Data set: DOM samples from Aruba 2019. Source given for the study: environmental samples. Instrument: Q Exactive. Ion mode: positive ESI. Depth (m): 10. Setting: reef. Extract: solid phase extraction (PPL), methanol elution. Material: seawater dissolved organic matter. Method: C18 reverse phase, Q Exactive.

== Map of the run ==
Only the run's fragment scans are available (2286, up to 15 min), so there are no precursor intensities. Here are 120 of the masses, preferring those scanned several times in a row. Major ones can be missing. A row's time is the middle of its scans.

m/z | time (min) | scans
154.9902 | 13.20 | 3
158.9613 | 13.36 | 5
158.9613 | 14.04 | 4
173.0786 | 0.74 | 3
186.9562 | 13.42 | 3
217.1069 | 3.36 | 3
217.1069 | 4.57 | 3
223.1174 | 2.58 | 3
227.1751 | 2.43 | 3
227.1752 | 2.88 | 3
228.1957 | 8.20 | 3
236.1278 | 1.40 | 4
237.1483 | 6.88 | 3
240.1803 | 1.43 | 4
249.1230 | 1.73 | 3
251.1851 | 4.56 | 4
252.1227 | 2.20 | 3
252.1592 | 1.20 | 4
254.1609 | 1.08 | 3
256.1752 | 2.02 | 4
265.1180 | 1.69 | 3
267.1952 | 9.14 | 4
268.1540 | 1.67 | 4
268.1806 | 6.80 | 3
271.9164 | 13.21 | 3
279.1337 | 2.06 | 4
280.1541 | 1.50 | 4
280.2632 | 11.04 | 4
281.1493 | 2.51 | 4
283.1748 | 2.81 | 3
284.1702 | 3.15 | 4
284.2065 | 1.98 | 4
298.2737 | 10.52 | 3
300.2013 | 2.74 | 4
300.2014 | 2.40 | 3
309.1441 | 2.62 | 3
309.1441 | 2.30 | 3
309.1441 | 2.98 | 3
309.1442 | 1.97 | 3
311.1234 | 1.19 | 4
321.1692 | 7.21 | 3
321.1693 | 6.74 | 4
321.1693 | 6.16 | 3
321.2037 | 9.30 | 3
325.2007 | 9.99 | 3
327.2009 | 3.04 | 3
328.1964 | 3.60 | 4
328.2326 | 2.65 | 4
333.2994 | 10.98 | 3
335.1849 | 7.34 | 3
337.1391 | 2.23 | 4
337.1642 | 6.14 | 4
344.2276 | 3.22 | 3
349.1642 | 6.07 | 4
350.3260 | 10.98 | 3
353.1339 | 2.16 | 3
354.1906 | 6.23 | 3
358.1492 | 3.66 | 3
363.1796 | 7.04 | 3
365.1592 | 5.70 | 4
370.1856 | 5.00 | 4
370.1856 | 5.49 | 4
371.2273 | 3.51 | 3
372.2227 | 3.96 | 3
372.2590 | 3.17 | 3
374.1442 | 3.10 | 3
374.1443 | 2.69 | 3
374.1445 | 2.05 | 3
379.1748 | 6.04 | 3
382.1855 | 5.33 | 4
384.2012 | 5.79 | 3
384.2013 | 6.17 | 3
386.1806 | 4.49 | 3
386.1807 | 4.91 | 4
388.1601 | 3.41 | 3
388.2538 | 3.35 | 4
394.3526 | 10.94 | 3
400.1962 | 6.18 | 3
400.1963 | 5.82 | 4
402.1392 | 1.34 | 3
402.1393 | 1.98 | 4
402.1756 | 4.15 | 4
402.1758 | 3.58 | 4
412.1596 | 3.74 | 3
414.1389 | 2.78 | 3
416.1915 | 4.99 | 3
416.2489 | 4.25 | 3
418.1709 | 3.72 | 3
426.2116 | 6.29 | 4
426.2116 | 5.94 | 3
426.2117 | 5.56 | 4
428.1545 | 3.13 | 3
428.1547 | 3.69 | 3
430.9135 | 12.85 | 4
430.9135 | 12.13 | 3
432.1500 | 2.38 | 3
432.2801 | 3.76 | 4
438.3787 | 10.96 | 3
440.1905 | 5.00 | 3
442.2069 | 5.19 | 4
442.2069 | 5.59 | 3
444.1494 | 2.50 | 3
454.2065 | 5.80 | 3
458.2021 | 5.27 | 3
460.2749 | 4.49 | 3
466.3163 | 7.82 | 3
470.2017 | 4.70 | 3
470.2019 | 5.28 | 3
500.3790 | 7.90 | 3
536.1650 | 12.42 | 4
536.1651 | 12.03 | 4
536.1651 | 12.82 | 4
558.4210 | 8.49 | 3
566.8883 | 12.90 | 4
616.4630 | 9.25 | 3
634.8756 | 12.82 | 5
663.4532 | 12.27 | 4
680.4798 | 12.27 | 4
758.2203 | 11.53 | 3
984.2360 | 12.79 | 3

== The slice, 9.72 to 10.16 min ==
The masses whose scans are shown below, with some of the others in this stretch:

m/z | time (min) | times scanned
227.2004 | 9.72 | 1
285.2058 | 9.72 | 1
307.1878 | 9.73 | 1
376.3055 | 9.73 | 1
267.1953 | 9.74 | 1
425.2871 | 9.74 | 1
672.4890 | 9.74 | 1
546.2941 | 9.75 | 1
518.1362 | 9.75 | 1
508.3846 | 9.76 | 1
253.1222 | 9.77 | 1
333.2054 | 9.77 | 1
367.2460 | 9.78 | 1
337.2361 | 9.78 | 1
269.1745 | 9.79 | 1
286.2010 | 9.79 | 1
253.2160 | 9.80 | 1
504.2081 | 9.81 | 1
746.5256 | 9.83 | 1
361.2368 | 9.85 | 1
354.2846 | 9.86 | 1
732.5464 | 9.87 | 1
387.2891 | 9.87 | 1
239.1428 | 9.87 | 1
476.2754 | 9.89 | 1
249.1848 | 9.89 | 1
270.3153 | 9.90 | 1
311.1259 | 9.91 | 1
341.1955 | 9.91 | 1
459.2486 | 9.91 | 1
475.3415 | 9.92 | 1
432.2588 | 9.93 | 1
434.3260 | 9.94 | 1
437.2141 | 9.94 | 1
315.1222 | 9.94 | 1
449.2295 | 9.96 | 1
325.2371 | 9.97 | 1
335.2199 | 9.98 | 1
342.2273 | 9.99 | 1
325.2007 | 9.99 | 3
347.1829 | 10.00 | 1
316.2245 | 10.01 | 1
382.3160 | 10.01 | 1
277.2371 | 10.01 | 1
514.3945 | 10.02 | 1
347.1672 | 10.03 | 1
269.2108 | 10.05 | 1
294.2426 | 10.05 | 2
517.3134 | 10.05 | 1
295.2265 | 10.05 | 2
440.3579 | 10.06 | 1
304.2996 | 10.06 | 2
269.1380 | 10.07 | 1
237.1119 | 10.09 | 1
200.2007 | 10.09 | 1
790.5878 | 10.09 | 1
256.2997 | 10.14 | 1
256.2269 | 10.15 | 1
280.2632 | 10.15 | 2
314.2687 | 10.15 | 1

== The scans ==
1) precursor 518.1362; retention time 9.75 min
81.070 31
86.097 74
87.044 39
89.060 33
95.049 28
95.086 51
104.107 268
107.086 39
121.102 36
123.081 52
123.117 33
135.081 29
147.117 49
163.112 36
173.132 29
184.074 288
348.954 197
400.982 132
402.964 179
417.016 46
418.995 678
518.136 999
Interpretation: Low-mass fragments fit 163.112 C11H15O+, 147.117 C11H15+, 123.081 C8H11O+, 121.102 C9H13+, 107.086 C8H11+, 104.107 C5H14NO+, 95.086 C7H11+, 87.044 C4H7O2+, 86.097 C5H12N+.

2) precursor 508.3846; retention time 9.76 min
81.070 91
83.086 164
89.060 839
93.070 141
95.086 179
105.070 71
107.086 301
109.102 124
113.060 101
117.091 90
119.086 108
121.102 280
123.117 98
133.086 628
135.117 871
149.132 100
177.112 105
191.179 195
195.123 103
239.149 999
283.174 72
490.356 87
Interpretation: Likely formula C26H50O8 ([M+NH4]+, ion C26H54NO8+). Confidence 0.75.
Peaks:
m/z 81.070 C6H9+
m/z 83.086 C6H11+
m/z 89.060 C4H9O2+
m/z 93.070 C7H9+
m/z 95.086 C7H11+
m/z 105.070 C8H9+
m/z 107.086 C8H11+
m/z 109.102 C8H13+
m/z 113.060 C6H9O2+
m/z 117.091 C6H13O2+
m/z 119.086 C9H11+
m/z 121.102 C9H13+
m/z 123.117 C9H15+
m/z 133.086 C6H13O3+
m/z 135.117 C10H15+
m/z 149.132 C11H17+
m/z 177.112 C8H17O4+
m/z 191.179 C14H23+
m/z 195.123 C8H19O5+
m/z 239.149 C10H23O6+

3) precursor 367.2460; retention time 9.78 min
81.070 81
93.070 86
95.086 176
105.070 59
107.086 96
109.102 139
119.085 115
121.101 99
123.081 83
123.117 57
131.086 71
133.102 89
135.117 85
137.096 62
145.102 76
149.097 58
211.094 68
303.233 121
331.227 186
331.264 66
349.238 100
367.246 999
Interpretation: Losses from the precursor: 2 H2O to 331.227. Low-mass fragments fit 145.102 C11H13+, 137.096 C9H13O+, 135.117 C10H15+, 133.102 C10H13+, 131.086 C10H11+, 123.117 C9H15+, 123.081 C8H11O+, 121.101 C9H13+, 119.085 C9H11+, 109.102 C8H13+, 107.086 C8H11+, 105.070 C8H9+, 95.086 C7H11+, 93.070 C7H9+, 81.070 C6H9+.

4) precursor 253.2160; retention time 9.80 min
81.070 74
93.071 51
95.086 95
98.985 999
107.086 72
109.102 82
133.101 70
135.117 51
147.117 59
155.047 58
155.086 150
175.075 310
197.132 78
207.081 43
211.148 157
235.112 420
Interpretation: Likely formula C16H28O2 ([M+H]+, ion C16H29O2+). Much of the strong signal is not assigned to this ion.

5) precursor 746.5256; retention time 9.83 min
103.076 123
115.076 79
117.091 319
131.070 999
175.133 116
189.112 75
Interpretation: Likely formula C36H72O14 ([M+NH4]+, ion C36H76NO14+). Confidence 0.74.
Peaks:
m/z 103.076 C5H11O2+
m/z 115.076 C6H11O2+
m/z 117.091 C6H13O2+
m/z 131.070 C6H11O3+
m/z 175.133 C9H19O3+
m/z 189.112 C9H17O4+
Candidates for C36H72O14 [M+NH4]+, with the chance of each:
CC(O)COC(C)COC(C)COC(C)COC(C)COC(C)COC(C)COC(C)COC(C)COC(C)COC(C)COC(C)C(=O)O (in silico) 0.10
CC(O)COC(C)COC(C)COC(C)COC(C)COC(C)COC(C)COC(C)COC(C)COC(C)COC(C)COCCC(=O)O 0.05
not listed 0.85

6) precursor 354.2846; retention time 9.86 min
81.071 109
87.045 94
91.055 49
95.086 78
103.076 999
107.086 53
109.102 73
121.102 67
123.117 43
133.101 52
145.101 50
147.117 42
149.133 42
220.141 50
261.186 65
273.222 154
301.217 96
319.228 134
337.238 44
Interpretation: Likely formula C17H36O6 ([M+NH4]+, ion C17H40NO6+). A better scan would help confirm this. Confidence 0.83.
Peaks:
m/z 81.071 C6H9+
m/z 87.045 C4H7O2+
m/z 91.055 C7H7+
m/z 95.086 C7H11+
m/z 103.076 C5H11O2+
m/z 107.086 C8H11+
m/z 109.102 C8H13+
m/z 121.102 C9H13+
m/z 123.117 C9H15+
m/z 133.101 C10H13+
m/z 145.101 C11H13+
m/z 147.117 C11H15+
m/z 149.133 C11H17+
Candidates for C17H36O6 [M+NH4]+, with the chance of each:
CCCCOCCOCCOCOCCOCCOCCCC 0.39
CC(C)COCCOCCOCOCCOCCOCC(C)C 0.10
not listed 0.51

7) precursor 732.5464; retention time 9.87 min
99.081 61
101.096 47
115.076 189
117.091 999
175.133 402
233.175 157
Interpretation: [M+NH4]+ of C36H74O13, probably PPG (12), CC(O)COC(C)COC(C)COC(C)COC(C)COC(C)COC(C)COC(C)COC(C)COC(C)COC(C)COC(C)CO. Confidence 0.89. Likely class: Organooxygen compounds.
Peaks:
m/z 99.081 C6H11O+
m/z 101.096 C6H13O+
m/z 115.076 C6H11O2+
m/z 117.091 C6H13O2+
m/z 175.133 C9H19O3+
m/z 233.175 C12H25O4+
Candidates for C36H74O13 [M+NH4]+, with the chance of each:
PPG (12), CC(O)COC(C)COC(C)COC(C)COC(C)COC(C)COC(C)COC(C)COC(C)COC(C)COC(C)COC(C)CO 0.89
not listed 0.11

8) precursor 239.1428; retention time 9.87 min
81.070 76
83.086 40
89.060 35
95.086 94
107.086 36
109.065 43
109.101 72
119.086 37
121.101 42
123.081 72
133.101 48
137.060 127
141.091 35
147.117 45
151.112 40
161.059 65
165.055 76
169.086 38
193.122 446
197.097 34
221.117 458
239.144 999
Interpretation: Tentative composition C17H19O+. This spectrum alone may not be enough to confirm it. Much of the strong signal is not assigned to this ion.

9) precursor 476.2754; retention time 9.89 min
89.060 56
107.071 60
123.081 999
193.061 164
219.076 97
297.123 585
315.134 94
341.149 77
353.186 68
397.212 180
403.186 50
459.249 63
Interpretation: Likely formula C25H34N2O6 ([M+NH4]+, ion C25H38N3O6+). Confidence 0.87. Likely class: Benzene and substituted derivatives.
Peaks:
m/z 107.071 C4H11O3+
m/z 123.081 C8H11O+
m/z 193.061 C9H9N2O3+
m/z 219.076 C11H11N2O3+
m/z 315.134 C17H19N2O4+ (C8H19NO2 lost)
m/z 397.212 C23H29N2O4+
m/z 403.186 C21H27N2O6+ (C4H11N lost)
m/z 459.249 C25H35N2O6+ (NH3 lost)

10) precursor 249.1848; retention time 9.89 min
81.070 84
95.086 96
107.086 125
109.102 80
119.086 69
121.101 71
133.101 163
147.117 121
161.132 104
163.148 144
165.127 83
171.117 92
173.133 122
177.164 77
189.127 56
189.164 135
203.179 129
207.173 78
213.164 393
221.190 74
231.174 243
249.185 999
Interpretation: Composition C16H25O2+; not identified further. Confidence 1.00.
Peaks:
m/z 81.070 C6H9+ (C10H16O2 lost)
m/z 95.086 C7H11+ (C9H14O2 lost)
m/z 107.086 C8H11+ (C8H14O2 lost)
m/z 109.102 C8H13+ (C8H12O2 lost)
m/z 119.086 C9H11+ (C7H14O2 lost)
m/z 121.101 C9H13+ (C7H12O2 lost)
m/z 133.101 C10H13+ (C6H12O2 lost)
m/z 147.117 C11H15+ (C5H10O2 lost)
m/z 161.132 C12H17+ (C4H8O2 lost)
m/z 163.148 C12H19+ (C4H6O2 lost)
m/z 165.127 C11H17O+ (C5H8O lost)
m/z 171.117 C13H15+
m/z 173.133 C13H17+ (C3H8O2 lost)
m/z 177.164 C13H21+ (C3H4O2 lost)
m/z 189.127 C13H17O+ (C3H8O lost)
m/z 189.164 C14H21+ (C2H4O2 lost)
m/z 203.179 C15H23+ (CH2O2 lost)
m/z 213.164 C16H21+ (2 H2O lost)
m/z 221.190 C15H25O+ (CO lost)
m/z 231.174 C16H23O+ (H2O lost)
m/z 249.185 C16H25O2+ precursor

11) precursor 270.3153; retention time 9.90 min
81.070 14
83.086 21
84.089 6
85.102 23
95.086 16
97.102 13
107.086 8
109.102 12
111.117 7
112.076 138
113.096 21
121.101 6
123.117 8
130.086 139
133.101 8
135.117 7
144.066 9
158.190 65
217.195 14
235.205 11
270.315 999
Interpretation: Tentative composition C18H40N+. This spectrum alone may not be enough to confirm it.

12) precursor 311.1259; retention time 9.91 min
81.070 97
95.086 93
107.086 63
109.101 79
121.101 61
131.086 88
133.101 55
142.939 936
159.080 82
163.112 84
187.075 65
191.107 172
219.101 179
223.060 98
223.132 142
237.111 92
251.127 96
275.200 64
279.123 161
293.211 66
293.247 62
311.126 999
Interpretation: Low-mass fragments fit 163.112 C11H15O+, 159.080 C11H11O+, 133.101 C10H13+, 131.086 C10H11+, 121.101 C9H13+, 109.101 C8H13+, 107.086 C8H11+, 95.086 C7H11+, 81.070 C6H9+.

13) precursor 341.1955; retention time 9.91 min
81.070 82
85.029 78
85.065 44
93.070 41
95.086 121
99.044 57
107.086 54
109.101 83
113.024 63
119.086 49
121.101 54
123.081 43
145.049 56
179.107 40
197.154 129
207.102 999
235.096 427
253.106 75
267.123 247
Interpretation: Likely formula C18H28O6 ([M+H]+, ion C18H29O6+). Confidence 0.86.
Peaks:
m/z 81.070 C6H9+
m/z 85.029 C4H5O2+
m/z 85.065 C5H9O+
m/z 93.070 C7H9+
m/z 95.086 C7H11+
m/z 99.044 C5H7O2+
m/z 107.086 C8H11+
m/z 109.101 C8H13+
m/z 113.024 C5H5O3+
m/z 119.086 C9H11+
m/z 121.101 C9H13+
m/z 123.081 C8H11O+
m/z 145.049 C6H9O4+ (C12H20O2 lost)
m/z 179.107 C11H15O2+ (C7H14O4 lost)
m/z 197.154 C12H21O2+ (C6H8O4 lost)
m/z 207.102 C12H15O3+ (C6H14O3 lost)
m/z 267.123 C14H19O5+ (C4H10O lost)

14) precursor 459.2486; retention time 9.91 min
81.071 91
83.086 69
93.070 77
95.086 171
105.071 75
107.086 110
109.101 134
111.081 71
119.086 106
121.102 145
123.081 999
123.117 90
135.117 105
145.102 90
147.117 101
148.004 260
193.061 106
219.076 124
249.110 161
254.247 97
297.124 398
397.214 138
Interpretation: Appears at about the same time as scan 9, and together they fit one molecule, C25H34N2O6, as [M+NH4]+ there and [M+H]+ here. So this ion is probably C25H35N2O6+.
Peaks:
m/z 81.071 C6H9+
m/z 83.086 C6H11+
m/z 93.070 C7H9+
m/z 95.086 C7H11+
m/z 105.071 C8H9+
m/z 107.086 C8H11+
m/z 109.101 C8H13+
m/z 111.081 C7H11O+
m/z 119.086 C9H11+
m/z 121.102 C9H13+
m/z 123.081 C8H11O+
m/z 123.117 C9H15+
m/z 135.117 C10H15+
m/z 145.102 C11H13+
m/z 147.117 C11H15+
m/z 193.061 C9H9N2O3+
m/z 219.076 C11H11N2O3+
m/z 297.124 C17H17N2O3+ (C8H18O3 lost)
m/z 397.214 C23H29N2O4+ (C2H6O2 lost)

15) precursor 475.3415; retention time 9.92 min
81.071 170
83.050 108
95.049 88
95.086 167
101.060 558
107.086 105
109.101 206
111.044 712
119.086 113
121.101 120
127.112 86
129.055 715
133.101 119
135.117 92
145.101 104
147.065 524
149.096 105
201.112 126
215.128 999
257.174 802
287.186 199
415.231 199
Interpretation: Composition C29H47O5+; not identified further. A better scan would help confirm this. Confidence 0.96.
Peaks:
m/z 81.071 C6H9+
m/z 83.050 C5H7O+
m/z 95.049 C6H7O+
m/z 95.086 C7H11+
m/z 101.060 C5H9O2+
m/z 107.086 C8H11+
m/z 109.101 C8H13+
m/z 111.044 C6H7O2+
m/z 119.086 C9H11+
m/z 121.101 C9H13+
m/z 127.112 C8H15O+
m/z 129.055 C6H9O3+
m/z 133.101 C10H13+
m/z 135.117 C10H15+
m/z 145.101 C11H13+
m/z 147.065 C6H11O4+
m/z 149.096 C10H13O+
m/z 201.112 C10H17O4+
m/z 215.128 C11H19O4+
m/z 257.174 C14H25O4+
m/z 287.186 C15H27O5+ (C14H20 lost)

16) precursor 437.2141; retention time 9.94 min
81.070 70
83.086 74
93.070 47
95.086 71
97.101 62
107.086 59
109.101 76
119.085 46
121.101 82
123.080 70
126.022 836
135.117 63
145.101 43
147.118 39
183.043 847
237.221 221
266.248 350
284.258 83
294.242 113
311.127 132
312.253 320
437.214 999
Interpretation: Tentative composition C21H34NaO8+. This ion alone may not settle the call.

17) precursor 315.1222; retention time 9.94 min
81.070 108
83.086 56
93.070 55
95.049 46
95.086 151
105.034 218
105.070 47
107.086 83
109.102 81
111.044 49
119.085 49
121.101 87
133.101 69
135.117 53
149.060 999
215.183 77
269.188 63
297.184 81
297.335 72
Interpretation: [M+H]+ of C18H18O5; best candidate, uncertain: Diethylene glycol dibenzoate, O=C(OCCOCCOC(=O)c1ccccc1)c1ccccc1. Confidence 0.61.
Peaks:
m/z 81.070 C6H9+
m/z 83.086 C6H11+
m/z 93.070 C7H9+
m/z 95.049 C6H7O+
m/z 95.086 C7H11+
m/z 105.034 C7H5O+
m/z 105.070 C8H9+
m/z 107.086 C8H11+
m/z 109.102 C8H13+
m/z 111.044 C6H7O2+
m/z 119.085 C9H11+ (C9H8O5 lost)
m/z 121.101 C9H13+ (C9H6O5 lost)
m/z 133.101 C10H13+ (C8H6O5 lost)
m/z 135.117 C10H15+ (C8H4O5 lost)
m/z 149.060 C9H9O2+ (C9H10O3 lost)
Candidates for C18H18O5 [M+H]+, with the chance of each:
Diethylene glycol dibenzoate, O=C(OCCOCCOC(=O)c1ccccc1)c1ccccc1 0.61
not listed 0.39

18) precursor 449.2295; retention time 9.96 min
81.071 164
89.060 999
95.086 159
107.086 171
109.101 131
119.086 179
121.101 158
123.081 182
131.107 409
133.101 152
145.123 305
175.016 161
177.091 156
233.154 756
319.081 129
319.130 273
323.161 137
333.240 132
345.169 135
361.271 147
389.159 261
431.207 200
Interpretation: Likely formula C21H37O8P ([M+H]+, ion C21H38O8P+). A better scan would help confirm this. Confidence 0.82.
Peaks:
m/z 81.071 C6H9+
m/z 89.060 C4H9O2+
m/z 95.086 C7H11+
m/z 107.086 C8H11+
m/z 109.101 C8H13+
m/z 119.086 C9H11+
m/z 121.101 C9H13+
m/z 123.081 C8H11O+
m/z 131.107 C7H15O2+
m/z 133.101 C10H13+
m/z 145.123 C8H17O2+
m/z 175.016 C6H8O4P+
m/z 177.091 C11H13O2+
m/z 233.154 C15H21O2+
m/z 319.130 C14H24O6P+ (C7H14O2 lost)
m/z 345.169 C20H25O5+
Candidates for C21H37O8P [M+H]+, with the chance of each:
CCCCOCCOCCOP(=O)(OCCOCCOCCC)Oc1ccccc1 (in silico) 0.17
not listed 0.83

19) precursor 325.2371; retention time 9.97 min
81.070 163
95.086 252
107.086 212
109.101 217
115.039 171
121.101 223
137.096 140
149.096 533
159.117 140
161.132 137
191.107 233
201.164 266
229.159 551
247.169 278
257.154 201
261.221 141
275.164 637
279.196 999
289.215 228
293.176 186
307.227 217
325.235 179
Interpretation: Likely formula C19H32O4 ([M+H]+, ion C19H33O4+). Confidence 0.74.
Peaks:
m/z 81.070 C6H9+
m/z 95.086 C7H11+
m/z 107.086 C8H11+
m/z 109.101 C8H13+
m/z 115.039 C5H7O3+
m/z 121.101 C9H13+
m/z 137.096 C9H13O+ (C10H20O3 lost)
m/z 149.096 C10H13O+ (C9H20O3 lost)
m/z 159.117 C12H15+
m/z 161.132 C12H17+ (C7H16O4 lost)
m/z 229.159 C16H21O+
m/z 247.169 C16H23O2+
m/z 261.221 C18H29O+ (CH2O2 + H2O lost)
m/z 279.196 C17H27O3+ (C2H6O lost)
m/z 307.227 C19H31O3+ (H2O lost)
m/z 325.235 C19H33O4+ precursor

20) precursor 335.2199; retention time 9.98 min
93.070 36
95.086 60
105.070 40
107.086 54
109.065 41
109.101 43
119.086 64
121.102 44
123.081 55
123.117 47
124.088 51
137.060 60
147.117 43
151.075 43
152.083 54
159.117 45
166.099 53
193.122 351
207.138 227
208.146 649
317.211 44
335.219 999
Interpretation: Low-mass fragments fit 159.117 C12H15+, 147.117 C11H15+, 123.117 C9H15+, 123.081 C8H11O+, 121.102 C9H13+, 119.086 C9H11+, 109.101 C8H13+, 109.065 C7H9O+, 107.086 C8H11+, 105.070 C8H9+, 95.086 C7H11+, 93.070 C7H9+.

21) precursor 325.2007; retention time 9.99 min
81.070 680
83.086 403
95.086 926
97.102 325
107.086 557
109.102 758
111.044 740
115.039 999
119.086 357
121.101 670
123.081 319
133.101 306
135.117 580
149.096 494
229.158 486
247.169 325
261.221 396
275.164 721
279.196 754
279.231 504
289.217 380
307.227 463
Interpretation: Composition C18H29O5+; not identified further. Confidence 0.98.
Peaks:
m/z 81.070 C6H9+
m/z 83.086 C6H11+
m/z 95.086 C7H11+
m/z 97.102 C7H13+
m/z 107.086 C8H11+
m/z 109.102 C8H13+
m/z 111.044 C6H7O2+
m/z 115.039 C5H7O3+
m/z 119.086 C9H11+
m/z 121.101 C9H13+
m/z 123.081 C8H11O+
m/z 133.101 C10H13+ (C8H16O5 lost)
m/z 135.117 C10H15+ (C8H14O5 lost)
m/z 149.096 C10H13O+ (C8H16O4 lost)
m/z 247.169 C16H23O2+ (C2H6O3 lost)
m/z 275.164 C17H23O3+
m/z 279.196 C17H27O3+ (CH2O2 lost)

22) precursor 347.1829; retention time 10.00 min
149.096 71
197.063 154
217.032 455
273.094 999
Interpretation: Composition C18H28NaO5+; not identified further. This ion alone may not settle the call. Much of the strong signal is not assigned to this ion.

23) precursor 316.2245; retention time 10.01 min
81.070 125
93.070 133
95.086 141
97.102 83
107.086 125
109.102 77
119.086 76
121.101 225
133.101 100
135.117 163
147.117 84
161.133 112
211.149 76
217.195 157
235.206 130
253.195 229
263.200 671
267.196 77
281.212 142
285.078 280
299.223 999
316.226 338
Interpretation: Tentatively the lipid FA 18:3;O amide (C18H31NO2, [M+Na]+). This ion alone may not settle the call. Confidence 0.69.
Peaks:
m/z 81.070 C6H9+
m/z 93.070 C7H9+
m/z 95.086 C7H11+
m/z 97.102 C7H13+
m/z 107.086 C8H11+
m/z 109.102 C8H13+
m/z 119.086 C9H11+ (C9H20NNaO2 lost)
m/z 121.101 C9H13+ (C9H18NNaO2 lost)
m/z 133.101 C10H13+ (C8H18NNaO2 lost)
m/z 135.117 C10H15+ (C8H16NNaO2 lost)
m/z 147.117 C11H15+ (C7H16NNaO2 lost)
m/z 161.133 C12H17+ (C6H14NNaO2 lost)
m/z 211.149 C16H19+
m/z 217.195 C16H25+ (C2H6NNaO2 lost)
m/z 235.206 C16H27O+ (C2H4NNaO lost)
m/z 263.200 C17H27O2+ (CH4NNa lost)
m/z 299.223 C18H30NNaO+•
m/z 316.226 C18H31NNaO2+ precursor

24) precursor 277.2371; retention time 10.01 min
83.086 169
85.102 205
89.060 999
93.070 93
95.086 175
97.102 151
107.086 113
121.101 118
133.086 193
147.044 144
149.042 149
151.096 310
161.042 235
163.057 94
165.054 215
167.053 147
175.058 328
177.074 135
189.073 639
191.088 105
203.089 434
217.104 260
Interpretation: Likely formula C15H32O4 ([M+H]+, ion C15H33O4+).

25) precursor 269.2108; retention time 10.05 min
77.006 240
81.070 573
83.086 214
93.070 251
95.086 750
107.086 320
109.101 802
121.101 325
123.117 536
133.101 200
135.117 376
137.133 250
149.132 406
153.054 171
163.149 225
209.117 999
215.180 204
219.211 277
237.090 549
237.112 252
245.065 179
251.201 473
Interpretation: Tentative composition C16H29O3+. Confidence 0.57.
Peaks:
m/z 81.070 C6H9+ (C10H20O3 lost)
m/z 83.086 C6H11+ (C10H18O3 lost)
m/z 93.070 C7H9+ (C9H20O3 lost)
m/z 95.086 C7H11+ (C9H18O3 lost)
m/z 107.086 C8H11+ (C8H18O3 lost)
m/z 109.101 C8H13+ (C8H16O3 lost)
m/z 121.101 C9H13+ (C7H16O3 lost)
m/z 123.117 C9H15+ (C7H14O3 lost)
m/z 133.101 C10H13+
m/z 135.117 C10H15+ (C6H14O3 lost)
m/z 137.133 C10H17+ (C6H12O3 lost)
m/z 149.132 C11H17+ (C5H12O3 lost)
m/z 163.149 C12H19+ (C4H10O3 lost)
m/z 215.180 C16H23+ (3 H2O lost)
m/z 251.201 C16H27O2+ (H2O lost)

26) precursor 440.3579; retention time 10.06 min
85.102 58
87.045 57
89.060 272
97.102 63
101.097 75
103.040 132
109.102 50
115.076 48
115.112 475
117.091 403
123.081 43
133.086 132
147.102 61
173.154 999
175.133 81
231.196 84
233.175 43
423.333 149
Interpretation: Likely formula C22H46O7 ([M+NH4]+, ion C22H50NO7+). Confidence 0.98. Likely class: Organooxygen compounds.
Peaks:
m/z 85.102 C6H13+
m/z 87.045 C4H7O2+
m/z 89.060 C4H9O2+
m/z 97.102 C7H13+
m/z 101.097 C6H13O+
m/z 103.040 C4H7O3+
m/z 109.102 C8H13+
m/z 115.076 C6H11O2+
m/z 115.112 C7H15O+
m/z 117.091 C6H13O2+
m/z 123.081 C8H11O+
m/z 133.086 C6H13O3+
m/z 147.102 C7H15O3+
m/z 173.154 C10H21O2+
m/z 175.133 C9H19O3+
m/z 231.196 C13H27O3+
m/z 233.175 C12H25O4+
m/z 423.333 C22H47O7+ (NH3 lost)
Candidates for C22H46O7 [M+NH4]+, with the chance of each:
CCCCOCC(C)OCC(C)OCC(C)OCC(C)OCC(C)OCC(C)O 0.24
CCCCOC(C)COC(C)COC(C)COC(C)COC(C)COC(C)CO 0.07
not listed 0.69

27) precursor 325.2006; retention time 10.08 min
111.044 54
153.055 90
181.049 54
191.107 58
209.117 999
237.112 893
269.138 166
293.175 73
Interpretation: Tentative composition C18H29O5+. Confidence 0.84.
Peaks:
m/z 111.044 C6H7O2+
m/z 153.055 C8H9O3+ (C10H20O2 lost)
m/z 181.049 C9H9O4+ (C9H20O lost)
m/z 191.107 C12H15O2+ (C6H14O3 lost)
m/z 209.117 C12H17O3+ (C6H12O2 lost)
m/z 237.112 C13H17O4+ (C5H12O lost)
m/z 269.138 C14H21O5+ (C4H8 lost)
m/z 293.175 C17H25O4+ (CH4O lost)

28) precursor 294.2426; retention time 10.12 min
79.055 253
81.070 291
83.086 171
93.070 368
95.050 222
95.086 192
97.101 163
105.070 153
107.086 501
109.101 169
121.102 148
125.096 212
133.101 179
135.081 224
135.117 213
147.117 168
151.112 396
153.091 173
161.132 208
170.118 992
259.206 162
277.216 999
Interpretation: Appears at about the same time as scan 23, and together they fit one molecule, C18H31NO2, as [M+Na]+ there and [M+H]+ here. So this ion is probably C18H32NO2+.
Peaks:
m/z 79.055 C6H7+
m/z 81.070 C6H9+
m/z 83.086 C6H11+
m/z 93.070 C7H9+
m/z 95.050 C6H7O+ (C12H25NO lost)
m/z 95.086 C7H11+ (C11H21NO2 lost)
m/z 97.101 C7H13+ (C11H19NO2 lost)
m/z 105.070 C8H9+ (C10H23NO2 lost)
m/z 107.086 C8H11+ (C10H21NO2 lost)
m/z 109.101 C8H13+ (C10H19NO2 lost)
m/z 121.102 C9H13+ (C9H19NO2 lost)
m/z 125.096 C8H13O+ (C10H19NO lost)
m/z 133.101 C10H13+ (C8H19NO2 lost)
m/z 135.081 C9H11O+ (C9H21NO lost)
m/z 135.117 C10H15+ (C8H17NO2 lost)
m/z 147.117 C11H15+ (C7H17NO2 lost)
m/z 151.112 C10H15O+ (C8H17NO lost)
m/z 153.091 C9H13O2+ (C9H19N lost)
m/z 161.132 C12H17+ (C6H15NO2 lost)
m/z 170.118 C9H16NO2+ (C9H16 lost)
m/z 259.206 C18H27O+ (H2O + NH3 lost)
m/z 277.216 C18H29O2+ (NH3 lost)

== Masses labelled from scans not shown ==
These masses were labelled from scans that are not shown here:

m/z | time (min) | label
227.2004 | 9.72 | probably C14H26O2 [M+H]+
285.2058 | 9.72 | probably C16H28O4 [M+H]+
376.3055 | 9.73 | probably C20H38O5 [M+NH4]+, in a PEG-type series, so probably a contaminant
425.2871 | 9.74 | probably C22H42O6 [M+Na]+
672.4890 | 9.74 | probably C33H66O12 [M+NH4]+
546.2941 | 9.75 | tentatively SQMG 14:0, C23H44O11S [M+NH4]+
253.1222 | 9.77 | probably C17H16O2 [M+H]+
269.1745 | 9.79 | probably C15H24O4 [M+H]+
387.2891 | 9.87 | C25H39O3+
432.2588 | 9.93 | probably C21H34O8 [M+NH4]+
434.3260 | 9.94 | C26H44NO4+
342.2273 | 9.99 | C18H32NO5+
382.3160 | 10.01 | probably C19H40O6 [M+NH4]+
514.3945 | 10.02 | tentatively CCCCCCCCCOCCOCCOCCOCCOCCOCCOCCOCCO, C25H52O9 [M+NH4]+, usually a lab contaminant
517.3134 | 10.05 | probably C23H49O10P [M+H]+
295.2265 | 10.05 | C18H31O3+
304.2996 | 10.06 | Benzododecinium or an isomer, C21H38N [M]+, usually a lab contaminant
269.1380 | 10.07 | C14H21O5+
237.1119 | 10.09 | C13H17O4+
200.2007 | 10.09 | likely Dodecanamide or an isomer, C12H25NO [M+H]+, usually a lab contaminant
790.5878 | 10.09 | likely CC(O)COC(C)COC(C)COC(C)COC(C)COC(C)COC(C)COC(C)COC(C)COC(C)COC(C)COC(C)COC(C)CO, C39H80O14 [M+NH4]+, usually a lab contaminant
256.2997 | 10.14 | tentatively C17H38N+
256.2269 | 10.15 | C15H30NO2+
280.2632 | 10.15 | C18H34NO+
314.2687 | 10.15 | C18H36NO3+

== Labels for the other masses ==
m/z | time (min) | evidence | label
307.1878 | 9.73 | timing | probably [M+Na]+ of the molecule that gives 285.2058 (C16H28O4)
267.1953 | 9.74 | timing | probably [M+H-H2O]+ of the molecule that gives 285.2058 (C16H28O4)
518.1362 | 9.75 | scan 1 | unknown
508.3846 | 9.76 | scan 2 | probably C26H50O8 [M+NH4]+, in a PEG-type series, so probably a contaminant
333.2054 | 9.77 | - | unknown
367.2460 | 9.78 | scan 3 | unknown
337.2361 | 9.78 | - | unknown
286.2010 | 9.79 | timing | probably [M+NH4]+ of the molecule that gives 269.1745 (C15H24O4)
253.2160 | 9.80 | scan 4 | probably C16H28O2 [M+H]+ (the spectrum may be mixed)
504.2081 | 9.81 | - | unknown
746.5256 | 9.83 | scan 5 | probably C36H72O14 [M+NH4]+
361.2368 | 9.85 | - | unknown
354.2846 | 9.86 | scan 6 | probably C17H36O6 [M+NH4]+
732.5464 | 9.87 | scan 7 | likely PPG (12), C36H74O13 [M+NH4]+, usually a lab contaminant
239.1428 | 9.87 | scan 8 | tentatively C17H19O+ (the spectrum may be mixed)
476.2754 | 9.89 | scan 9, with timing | probably [M+NH4]+ of the molecule that gives 459.2486 (C25H34N2O6)
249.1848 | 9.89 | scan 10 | C16H25O2+
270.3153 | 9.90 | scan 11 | tentatively C18H40N+
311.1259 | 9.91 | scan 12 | unknown
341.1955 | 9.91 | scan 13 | probably C18H28O6 [M+H]+
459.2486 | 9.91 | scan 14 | probably C25H34N2O6 [M+H]+
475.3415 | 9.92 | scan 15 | probably C29H47O5+
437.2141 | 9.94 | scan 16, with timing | probably [M+Na]+ of the molecule that gives 432.2588 (C21H34O8)
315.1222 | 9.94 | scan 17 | tentatively Diethylene glycol dibenzoate, C18H18O5 [M+H]+, usually a lab contaminant
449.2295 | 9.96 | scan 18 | probably C21H37O8P [M+H]+
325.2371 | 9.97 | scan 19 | probably C19H32O4 [M+H]+
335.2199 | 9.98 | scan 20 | unknown
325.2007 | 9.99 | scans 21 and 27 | C18H29O5+
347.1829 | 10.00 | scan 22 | probably C18H28NaO5+ (the spectrum may be mixed)
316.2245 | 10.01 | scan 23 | tentatively FA 18:3;O amide, C18H31NO2 [M+Na]+
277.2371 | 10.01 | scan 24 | probably C15H32O4 [M+H]+
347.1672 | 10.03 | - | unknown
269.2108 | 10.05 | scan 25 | tentatively C16H29O3+
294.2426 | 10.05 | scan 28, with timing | probably [M+H]+ of the molecule that gives 316.2245 (tentatively FA 18:3;O amide)
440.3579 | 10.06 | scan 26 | probably C22H46O7 [M+NH4]+, in a PEG-type series, so probably a contaminant

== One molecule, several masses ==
- At 9.72 min, 3 masses probably come from one molecule, C16H28O4: 285.2058 [M+H]+, 307.1878 [M+Na]+ and 267.1953 [M+H-H2O]+.
- At 9.79 min, 2 masses probably come from one molecule, C15H24O4: 269.1745 [M+H]+ and 286.2010 [M+NH4]+.
- At 9.91 min, 2 masses probably come from one molecule, C25H34N2O6: 459.2486 [M+H]+ and 476.2754 [M+NH4]+.
- At 9.93 min, 2 masses probably come from one molecule, C21H34O8: 432.2588 [M+NH4]+ and 437.2141 [M+Na]+.
- At 10.01 min, 2 masses probably come from one molecule, tentatively FA 18:3;O amide (C18H31NO2): 316.2245 [M+Na]+ and 294.2426 [M+H]+.